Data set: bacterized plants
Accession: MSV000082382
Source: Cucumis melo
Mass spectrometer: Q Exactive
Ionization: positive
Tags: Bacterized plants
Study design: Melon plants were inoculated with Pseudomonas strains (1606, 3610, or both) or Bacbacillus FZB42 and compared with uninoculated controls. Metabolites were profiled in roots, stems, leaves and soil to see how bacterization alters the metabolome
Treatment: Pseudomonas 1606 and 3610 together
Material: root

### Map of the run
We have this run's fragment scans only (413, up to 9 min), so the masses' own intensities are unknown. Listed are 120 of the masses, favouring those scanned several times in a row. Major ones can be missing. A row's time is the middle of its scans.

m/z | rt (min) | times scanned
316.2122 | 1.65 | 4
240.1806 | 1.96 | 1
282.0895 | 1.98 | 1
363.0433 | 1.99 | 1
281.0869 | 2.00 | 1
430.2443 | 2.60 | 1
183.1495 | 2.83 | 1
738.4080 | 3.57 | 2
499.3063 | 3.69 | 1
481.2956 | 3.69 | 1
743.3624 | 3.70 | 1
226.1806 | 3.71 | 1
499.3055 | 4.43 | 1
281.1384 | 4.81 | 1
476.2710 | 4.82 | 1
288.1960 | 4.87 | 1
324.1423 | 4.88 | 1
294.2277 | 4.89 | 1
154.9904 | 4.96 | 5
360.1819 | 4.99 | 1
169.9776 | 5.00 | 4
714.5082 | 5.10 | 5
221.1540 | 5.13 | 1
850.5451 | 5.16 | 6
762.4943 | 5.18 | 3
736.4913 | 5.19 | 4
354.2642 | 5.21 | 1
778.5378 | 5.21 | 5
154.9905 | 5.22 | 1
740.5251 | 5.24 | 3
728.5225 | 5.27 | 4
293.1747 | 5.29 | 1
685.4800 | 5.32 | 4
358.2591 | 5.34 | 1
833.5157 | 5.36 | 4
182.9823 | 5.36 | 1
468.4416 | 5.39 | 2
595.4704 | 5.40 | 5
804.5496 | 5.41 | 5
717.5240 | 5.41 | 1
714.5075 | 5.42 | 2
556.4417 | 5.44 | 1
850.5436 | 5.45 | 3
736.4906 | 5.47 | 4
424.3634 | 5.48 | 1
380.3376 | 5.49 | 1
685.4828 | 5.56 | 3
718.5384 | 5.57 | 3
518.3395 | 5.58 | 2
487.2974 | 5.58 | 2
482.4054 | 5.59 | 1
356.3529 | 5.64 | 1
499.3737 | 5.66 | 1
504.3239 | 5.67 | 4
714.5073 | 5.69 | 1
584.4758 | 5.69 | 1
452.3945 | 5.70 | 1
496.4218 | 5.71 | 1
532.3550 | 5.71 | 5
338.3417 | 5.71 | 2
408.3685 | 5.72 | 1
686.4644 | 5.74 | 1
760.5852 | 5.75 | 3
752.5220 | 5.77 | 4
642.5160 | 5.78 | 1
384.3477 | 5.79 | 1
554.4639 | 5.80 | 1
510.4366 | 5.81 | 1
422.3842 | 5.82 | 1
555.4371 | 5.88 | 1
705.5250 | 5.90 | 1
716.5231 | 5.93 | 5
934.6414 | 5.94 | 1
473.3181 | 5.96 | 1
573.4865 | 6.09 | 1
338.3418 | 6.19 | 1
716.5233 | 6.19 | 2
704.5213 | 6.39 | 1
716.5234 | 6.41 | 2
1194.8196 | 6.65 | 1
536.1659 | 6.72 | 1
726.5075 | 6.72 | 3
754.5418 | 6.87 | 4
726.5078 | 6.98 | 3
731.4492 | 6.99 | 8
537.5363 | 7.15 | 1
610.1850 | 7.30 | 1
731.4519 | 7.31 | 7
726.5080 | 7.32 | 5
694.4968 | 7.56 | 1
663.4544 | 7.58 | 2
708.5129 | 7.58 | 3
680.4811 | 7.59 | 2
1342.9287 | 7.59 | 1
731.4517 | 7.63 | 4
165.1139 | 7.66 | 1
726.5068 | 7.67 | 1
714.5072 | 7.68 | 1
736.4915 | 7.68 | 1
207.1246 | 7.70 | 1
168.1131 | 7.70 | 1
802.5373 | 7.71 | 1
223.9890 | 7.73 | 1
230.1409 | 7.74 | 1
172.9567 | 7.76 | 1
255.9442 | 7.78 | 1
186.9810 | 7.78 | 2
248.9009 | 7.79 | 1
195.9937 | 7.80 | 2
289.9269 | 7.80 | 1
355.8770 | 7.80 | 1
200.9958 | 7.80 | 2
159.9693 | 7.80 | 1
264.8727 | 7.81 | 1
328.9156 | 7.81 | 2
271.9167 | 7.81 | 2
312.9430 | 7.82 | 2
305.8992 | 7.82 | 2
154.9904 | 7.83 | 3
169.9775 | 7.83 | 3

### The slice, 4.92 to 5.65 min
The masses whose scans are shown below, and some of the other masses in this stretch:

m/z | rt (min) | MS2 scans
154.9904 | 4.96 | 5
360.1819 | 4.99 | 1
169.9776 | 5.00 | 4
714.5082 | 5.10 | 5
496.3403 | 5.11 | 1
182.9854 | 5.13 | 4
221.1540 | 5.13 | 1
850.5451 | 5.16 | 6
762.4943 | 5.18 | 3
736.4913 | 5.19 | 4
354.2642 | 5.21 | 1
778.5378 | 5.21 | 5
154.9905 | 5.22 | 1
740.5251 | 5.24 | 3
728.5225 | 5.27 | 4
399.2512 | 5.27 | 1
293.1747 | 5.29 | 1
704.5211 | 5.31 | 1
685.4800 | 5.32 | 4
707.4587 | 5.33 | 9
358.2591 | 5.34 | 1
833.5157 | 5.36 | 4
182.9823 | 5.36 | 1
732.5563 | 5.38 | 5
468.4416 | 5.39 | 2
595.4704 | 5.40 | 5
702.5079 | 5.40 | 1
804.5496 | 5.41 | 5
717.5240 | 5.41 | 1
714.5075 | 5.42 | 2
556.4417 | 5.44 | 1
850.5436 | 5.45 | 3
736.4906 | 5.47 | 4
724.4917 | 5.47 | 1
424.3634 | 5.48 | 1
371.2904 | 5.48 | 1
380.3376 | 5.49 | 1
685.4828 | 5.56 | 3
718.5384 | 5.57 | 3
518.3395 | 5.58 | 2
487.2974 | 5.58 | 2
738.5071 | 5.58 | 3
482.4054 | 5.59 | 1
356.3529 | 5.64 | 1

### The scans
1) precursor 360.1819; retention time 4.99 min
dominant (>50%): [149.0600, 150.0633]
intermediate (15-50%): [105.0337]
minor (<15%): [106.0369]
Assigned ions: 149.0600 C9H9O2+, 105.0337 C7H5O+. Best ion formula, uncertain: C20H26NO5+. (p = 0.53)

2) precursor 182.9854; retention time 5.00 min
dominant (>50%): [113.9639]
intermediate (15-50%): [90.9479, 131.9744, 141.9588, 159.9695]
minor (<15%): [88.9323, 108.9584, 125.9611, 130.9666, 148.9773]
Probably not a sample metabolite as such: iron adduct ion, FeC5H7N2O2+. (p = 0.91)

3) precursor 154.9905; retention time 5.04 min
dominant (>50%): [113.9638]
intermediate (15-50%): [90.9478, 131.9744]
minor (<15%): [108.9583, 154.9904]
Likely inorganic or metal-containing ion. (p = 0.80)

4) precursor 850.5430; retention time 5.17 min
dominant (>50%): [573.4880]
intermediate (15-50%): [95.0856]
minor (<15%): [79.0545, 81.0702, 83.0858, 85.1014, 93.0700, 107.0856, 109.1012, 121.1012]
Fragments are those of a phosphatidylinositol. Mass fits PI 34:3, C43H77O13P, as [M+NH4]+.

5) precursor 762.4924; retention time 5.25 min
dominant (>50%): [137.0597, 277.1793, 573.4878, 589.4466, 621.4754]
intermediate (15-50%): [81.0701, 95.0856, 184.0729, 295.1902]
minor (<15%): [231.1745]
Precursor loses C2H8NO4P to 621.4754. By mass alone: 95.0856 C7H11+, 81.0701 C6H9+.

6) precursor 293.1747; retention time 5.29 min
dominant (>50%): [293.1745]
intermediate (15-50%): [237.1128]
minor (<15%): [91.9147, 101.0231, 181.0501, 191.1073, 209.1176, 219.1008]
Ion C17H25O4+, likely [M+H]+ of C17H24O4; structure open. A better scan would help confirm this. (p = 0.76)

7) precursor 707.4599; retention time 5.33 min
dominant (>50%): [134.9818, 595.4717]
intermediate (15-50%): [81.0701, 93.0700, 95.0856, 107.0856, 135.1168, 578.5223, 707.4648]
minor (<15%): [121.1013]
Peaks explained: 134.9818 CH5NaO4P+, 93.0700 C7H9+, 81.0701 C6H9+. Ion C38H69NaO8P+, likely [M+Na]+ of C38H69O8P; structure open. (p = 0.90) Class: Glycerophospholipids.

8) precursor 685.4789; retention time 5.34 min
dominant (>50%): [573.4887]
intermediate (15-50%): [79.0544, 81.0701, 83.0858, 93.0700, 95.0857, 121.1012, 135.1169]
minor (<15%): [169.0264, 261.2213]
Fragments: 573.4887 C37H65O4+, 95.0857 C7H11+, 81.0701 C6H9+, 79.0544 C6H7+. [M+H]+ of C38H69O8P; a weak lead is CCC=CCC=CCC=CCCCCCCCC(=O)OC(COC(=O)CCCCCCCCCCCCCCC)COP(=O)(O)OC or something close to it. (p = 0.56) Class: Glycerophospholipids.

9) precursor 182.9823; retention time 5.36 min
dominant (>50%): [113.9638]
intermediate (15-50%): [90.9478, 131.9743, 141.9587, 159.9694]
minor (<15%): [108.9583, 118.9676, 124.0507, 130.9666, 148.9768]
Likely inorganic or metal-containing ion. (p = 0.80)

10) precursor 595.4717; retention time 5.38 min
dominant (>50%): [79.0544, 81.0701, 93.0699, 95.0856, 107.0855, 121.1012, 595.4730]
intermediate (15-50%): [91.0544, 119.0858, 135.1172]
Assigned ions: 93.0699 C7H9+, 81.0701 C6H9+. Composition C39H63O4+; not identified further. (p = 1.00) Class: Glycerolipids.

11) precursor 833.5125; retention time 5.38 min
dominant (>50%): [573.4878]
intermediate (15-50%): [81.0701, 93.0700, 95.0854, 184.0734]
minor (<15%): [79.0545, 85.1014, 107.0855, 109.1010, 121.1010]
By mass alone: 109.1010 C8H13+, 95.0854 C7H11+, 93.0700 C7H9+, 81.0701 C6H9+, 79.0545 C6H7+.

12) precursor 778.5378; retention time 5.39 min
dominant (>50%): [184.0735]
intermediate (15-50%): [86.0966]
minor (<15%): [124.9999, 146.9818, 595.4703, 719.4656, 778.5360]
Assigned ions: 184.0735 C5H15NO4P+, 124.9999 C2H6O4P+, 86.0966 C5H12N+. Ion C44H77NO8P+, likely [M+H]+ of C44H76NO8P; structure open. (p = 0.97)

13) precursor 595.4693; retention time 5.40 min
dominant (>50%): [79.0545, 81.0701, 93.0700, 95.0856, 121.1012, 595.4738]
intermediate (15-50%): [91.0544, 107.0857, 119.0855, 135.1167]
Assigned ions: 135.1167 C10H15+, 121.1012 C9H13+, 95.0856 C7H11+, 93.0700 C7H9+, 81.0701 C6H9+, 79.0545 C6H7+. Best ion formula, uncertain: C39H63O4+.

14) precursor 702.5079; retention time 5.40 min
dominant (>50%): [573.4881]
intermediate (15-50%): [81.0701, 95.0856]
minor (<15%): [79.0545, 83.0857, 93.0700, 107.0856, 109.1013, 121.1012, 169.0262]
Fragments: 573.4881 C37H65O4+, 109.1013 C8H13+, 95.0856 C7H11+, 93.0700 C7H9+, 81.0701 C6H9+, 79.0545 C6H7+. Composition C38H73NO8P+; not identified further. (p = 0.99)

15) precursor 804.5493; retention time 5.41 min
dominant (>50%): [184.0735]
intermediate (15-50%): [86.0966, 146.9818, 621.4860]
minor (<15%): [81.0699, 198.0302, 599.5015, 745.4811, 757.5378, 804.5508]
[M+H]+ of PC 38:7, C46H78NO8P. (p = 0.92)

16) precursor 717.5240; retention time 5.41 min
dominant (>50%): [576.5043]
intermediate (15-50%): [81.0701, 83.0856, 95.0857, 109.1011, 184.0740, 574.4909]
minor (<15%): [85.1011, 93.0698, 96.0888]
Best ion formula, uncertain: C39H75NO8P+. The selected precursor is its M+1 isotope peak. (p = 0.84)

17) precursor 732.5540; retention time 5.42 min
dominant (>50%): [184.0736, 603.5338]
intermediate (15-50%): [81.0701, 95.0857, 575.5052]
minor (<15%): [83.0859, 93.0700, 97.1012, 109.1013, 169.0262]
Composition C40H79NO8P+; not identified further. A better scan would help confirm this. (p = 0.93)

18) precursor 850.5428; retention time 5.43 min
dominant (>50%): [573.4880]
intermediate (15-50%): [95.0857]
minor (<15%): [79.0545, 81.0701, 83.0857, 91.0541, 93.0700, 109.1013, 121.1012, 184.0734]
Fragment formulas: 573.4880 C37H65O4+, 95.0857 C7H11+, 81.0701 C6H9+, 79.0545 C6H7+. PI 34:3, C43H77O13P, [M+NH4]+; phosphatidylinositol by its class-specific fragments.

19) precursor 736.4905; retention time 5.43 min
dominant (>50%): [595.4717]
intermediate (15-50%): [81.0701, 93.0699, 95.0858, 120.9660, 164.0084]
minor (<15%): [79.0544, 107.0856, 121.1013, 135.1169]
Composition C41H71NO8P+; not identified further. (p = 1.00) Class: Glycerophospholipids.

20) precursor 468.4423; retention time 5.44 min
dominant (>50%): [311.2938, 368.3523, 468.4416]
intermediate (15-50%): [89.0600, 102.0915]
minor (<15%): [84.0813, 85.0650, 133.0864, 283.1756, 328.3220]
Fragments: 368.3523 C23H46NO2+, 328.3220 C20H42NO2+, 311.2938 C20H39O2+, 102.0915 C5H12NO+, 85.0650 C5H9O+, 84.0813 C5H10N+. [M+H]+ of C29H57NO3; a weak lead is CCCCCCCCCCCCCCCCCC(=O)OCCN1C(C)(C)CC(O)CC1(C)C or something close to it. (p = 0.70)

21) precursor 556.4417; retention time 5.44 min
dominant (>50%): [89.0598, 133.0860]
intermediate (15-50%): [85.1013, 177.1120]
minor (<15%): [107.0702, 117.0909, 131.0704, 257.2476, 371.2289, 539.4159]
Fragments: 539.4159 C28H59O9+, 177.1120 C8H17O4+, 133.0860 C6H13O3+, 131.0704 C6H11O3+, 89.0598 C4H9O2+, 85.1013 C6H13+. [M+NH4]+ of C28H58O9; a weak lead is Octaethylene glycol monododecyl ether, CCCCCCCCCCCCOCCOCCOCCOCCOCCOCCOCCOCCO or something close to it. (p = 0.58) Class: Organooxygen compounds.

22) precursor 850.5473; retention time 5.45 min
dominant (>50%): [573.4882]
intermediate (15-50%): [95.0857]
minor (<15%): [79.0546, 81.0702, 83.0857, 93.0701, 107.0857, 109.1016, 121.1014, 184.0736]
Assigned ions: 573.4882 C37H65O4+, 121.1014 C9H13+, 109.1016 C8H13+, 95.0857 C7H11+, 93.0701 C7H9+, 81.0702 C6H9+. Fragments are those of a phosphatidylinositol. Mass fits PI 34:3, C43H77O13P, as [M+NH4]+.

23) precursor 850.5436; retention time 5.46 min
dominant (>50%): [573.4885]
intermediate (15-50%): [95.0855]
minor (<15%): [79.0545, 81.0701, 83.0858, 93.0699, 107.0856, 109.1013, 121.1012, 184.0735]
Fragment formulas: 573.4885 C37H65O4+, 95.0855 C7H11+. Fragments are those of a phosphatidylinositol. Mass fits PI 34:3, C43H77O13P, as [M+NH4]+. Sum composition; the individual chains are not resolved.

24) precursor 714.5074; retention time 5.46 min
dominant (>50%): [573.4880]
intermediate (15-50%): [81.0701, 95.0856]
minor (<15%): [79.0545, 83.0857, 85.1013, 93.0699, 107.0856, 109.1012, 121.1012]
Fragments: 573.4880 C37H65O4+, 95.0856 C7H11+, 81.0701 C6H9+. [M+H]+ of PE 34:3, C39H72NO8P (rule-based lipid annotation).

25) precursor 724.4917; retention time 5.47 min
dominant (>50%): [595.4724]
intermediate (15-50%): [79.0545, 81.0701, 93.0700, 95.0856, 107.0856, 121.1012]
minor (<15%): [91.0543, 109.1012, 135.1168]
Best ion formula, uncertain: C38H72NNaO8P+. This ion alone may not settle the call. (p = 0.87)

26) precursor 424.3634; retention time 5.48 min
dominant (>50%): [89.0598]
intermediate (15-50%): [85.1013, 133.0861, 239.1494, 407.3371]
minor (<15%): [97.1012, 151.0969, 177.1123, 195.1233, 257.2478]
Assigned ions: 407.3371 C22H47O6+, 239.1494 C10H23O6+, 85.1013 C6H13+. [M+NH4]+ of C22H46O6; probably Laureth-5, CCCCCCCCCCCCOCCOCCOCCOCCOCCO or a near isomer. (p = 0.82)

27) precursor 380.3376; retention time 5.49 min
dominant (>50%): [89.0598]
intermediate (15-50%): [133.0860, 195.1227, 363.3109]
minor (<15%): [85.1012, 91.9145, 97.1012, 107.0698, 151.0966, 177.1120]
[M+NH4]+ of C20H42O5; probably 3,6,9,12-Tetraoxatetracosan-1-ol, CCCCCCCCCCCCOCCOCCOCCOCCO or a near isomer. (p = 0.83)

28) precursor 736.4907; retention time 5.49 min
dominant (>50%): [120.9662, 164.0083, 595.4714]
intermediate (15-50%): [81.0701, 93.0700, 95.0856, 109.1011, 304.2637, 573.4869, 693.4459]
Elutes with scan 24, and together they fit one molecule, C39H72NO8P, as [M+H]+ there and [M+Na]+ here. That would make the ion C39H72NNaO8P+.

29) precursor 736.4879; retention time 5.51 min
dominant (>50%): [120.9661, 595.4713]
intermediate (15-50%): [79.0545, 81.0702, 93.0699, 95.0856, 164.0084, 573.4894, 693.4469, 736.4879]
Appears at about the same time as scan 24, and together they fit one molecule, C39H72NO8P, as [M+H]+ there and [M+Na]+ here. The ion is then C39H72NNaO8P+.

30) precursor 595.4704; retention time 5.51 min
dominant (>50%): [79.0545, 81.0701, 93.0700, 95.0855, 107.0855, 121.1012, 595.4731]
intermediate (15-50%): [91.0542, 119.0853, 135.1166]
Assigned ions: 93.0700 C7H9+, 81.0701 C6H9+. Composition C39H63O4+; not identified further. (p = 1.00)

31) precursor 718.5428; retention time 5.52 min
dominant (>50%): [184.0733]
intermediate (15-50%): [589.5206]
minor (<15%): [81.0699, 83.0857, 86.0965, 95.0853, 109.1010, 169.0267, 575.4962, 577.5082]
Assigned product ions: 589.5206 C38H69O4+, 184.0733 C5H15NO4P+. Lipid: PC 31:1 (C39H76NO8P, [M+H]+). Only the total of carbons and double bonds is known.

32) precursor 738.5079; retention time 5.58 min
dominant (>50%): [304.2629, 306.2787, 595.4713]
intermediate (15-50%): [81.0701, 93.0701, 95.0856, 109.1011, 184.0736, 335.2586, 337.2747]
Assigned ions: 306.2787 C20H36NO+, 304.2629 C20H34NO+. Composition C41H73NO8P+; not identified further. (p = 0.99) Class: Glycerophospholipids.

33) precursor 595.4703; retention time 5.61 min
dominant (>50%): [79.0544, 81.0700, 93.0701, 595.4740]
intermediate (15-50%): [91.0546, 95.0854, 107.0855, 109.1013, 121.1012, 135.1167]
Assigned ions: 93.0701 C7H9+, 81.0700 C6H9+, 79.0544 C6H7+. Composition C39H63O4+; not identified further. (p = 1.00)

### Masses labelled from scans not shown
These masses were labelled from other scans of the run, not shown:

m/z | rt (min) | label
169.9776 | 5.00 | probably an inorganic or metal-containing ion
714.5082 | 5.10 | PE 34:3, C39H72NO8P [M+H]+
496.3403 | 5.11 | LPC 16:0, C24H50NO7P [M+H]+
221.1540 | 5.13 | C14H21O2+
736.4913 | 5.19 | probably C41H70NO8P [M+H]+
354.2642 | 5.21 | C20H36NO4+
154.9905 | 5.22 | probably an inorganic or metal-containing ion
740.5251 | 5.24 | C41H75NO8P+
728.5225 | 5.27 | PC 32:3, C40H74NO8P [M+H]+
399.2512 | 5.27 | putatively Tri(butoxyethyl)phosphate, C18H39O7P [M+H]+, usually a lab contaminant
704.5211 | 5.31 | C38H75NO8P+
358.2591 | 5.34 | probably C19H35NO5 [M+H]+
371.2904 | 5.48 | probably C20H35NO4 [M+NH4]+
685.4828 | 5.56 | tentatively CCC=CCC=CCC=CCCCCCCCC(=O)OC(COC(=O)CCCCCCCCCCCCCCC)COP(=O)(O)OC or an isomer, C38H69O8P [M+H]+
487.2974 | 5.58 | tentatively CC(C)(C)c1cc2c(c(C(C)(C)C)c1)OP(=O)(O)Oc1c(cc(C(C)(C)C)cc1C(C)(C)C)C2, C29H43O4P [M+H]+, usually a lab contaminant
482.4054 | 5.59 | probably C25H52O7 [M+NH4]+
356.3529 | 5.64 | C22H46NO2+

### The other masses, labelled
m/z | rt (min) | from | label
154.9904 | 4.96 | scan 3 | probably an inorganic or metal-containing ion
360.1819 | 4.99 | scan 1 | tentatively C20H26NO5+
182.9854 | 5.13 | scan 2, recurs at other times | probably an iron adduct ion (perhaps background, or a peak's tail)
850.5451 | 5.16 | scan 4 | PI 34:3, C43H77O13P [M+NH4]+
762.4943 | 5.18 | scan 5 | unassigned
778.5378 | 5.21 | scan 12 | probably C44H76NO8P [M+H]+
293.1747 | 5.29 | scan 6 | probably C17H24O4 [M+H]+
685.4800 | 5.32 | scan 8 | tentatively CCC=CCC=CCC=CCCCCCCCC(=O)OC(COC(=O)CCCCCCCCCCCCCCC)COP(=O)(O)OC or an isomer, C38H69O8P [M+H]+
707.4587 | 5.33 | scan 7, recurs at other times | probably C38H69O8P [M+Na]+ (perhaps background, or a peak's tail)
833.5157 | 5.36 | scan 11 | unassigned
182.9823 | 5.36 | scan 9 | probably an inorganic or metal-containing ion
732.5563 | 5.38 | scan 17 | probably C40H79NO8P+
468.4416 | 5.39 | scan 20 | tentatively CCCCCCCCCCCCCCCCCC(=O)OCCN1C(C)(C)CC(O)CC1(C)C or an isomer, C29H57NO3 [M+H]+, usually a lab contaminant
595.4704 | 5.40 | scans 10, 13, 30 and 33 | C39H63O4+
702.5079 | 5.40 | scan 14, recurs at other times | C38H73NO8P+ (perhaps background, or a peak's tail)
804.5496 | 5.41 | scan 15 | PC 38:7, C46H78NO8P [M+H]+
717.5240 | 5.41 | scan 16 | perhaps an isotope peak of C39H75NO8P+
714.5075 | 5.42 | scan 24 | PE 34:3, C39H72NO8P [M+H]+
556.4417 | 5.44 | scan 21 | tentatively Octaethylene glycol monododecyl ether or an isomer, C28H58O9 [M+NH4]+, usually a lab contaminant
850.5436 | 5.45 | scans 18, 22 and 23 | PI 34:3, C43H77O13P [M+NH4]+
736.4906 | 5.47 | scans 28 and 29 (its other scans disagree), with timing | probably [M+Na]+ of the molecule that gives 714.5075 (PE 34:3)
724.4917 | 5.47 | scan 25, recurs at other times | tentatively C38H72NNaO8P+ (perhaps background, or a peak's tail)
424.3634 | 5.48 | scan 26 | likely Laureth-5 or an isomer, C22H46O6 [M+NH4]+, usually a lab contaminant
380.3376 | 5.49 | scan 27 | likely 3,6,9,12-Tetraoxatetracosan-1-ol or an isomer, C20H42O5 [M+NH4]+, usually a lab contaminant
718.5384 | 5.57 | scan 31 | PC 31:1, C39H76NO8P [M+H]+
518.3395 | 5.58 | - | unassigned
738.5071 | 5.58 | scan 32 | C41H73NO8P+

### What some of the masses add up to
- At 5.42 min, 2 masses probably come from one molecule, PE 34:3 (C39H72NO8P): 714.5075 [M+H]+ and 736.4906 [M+Na]+.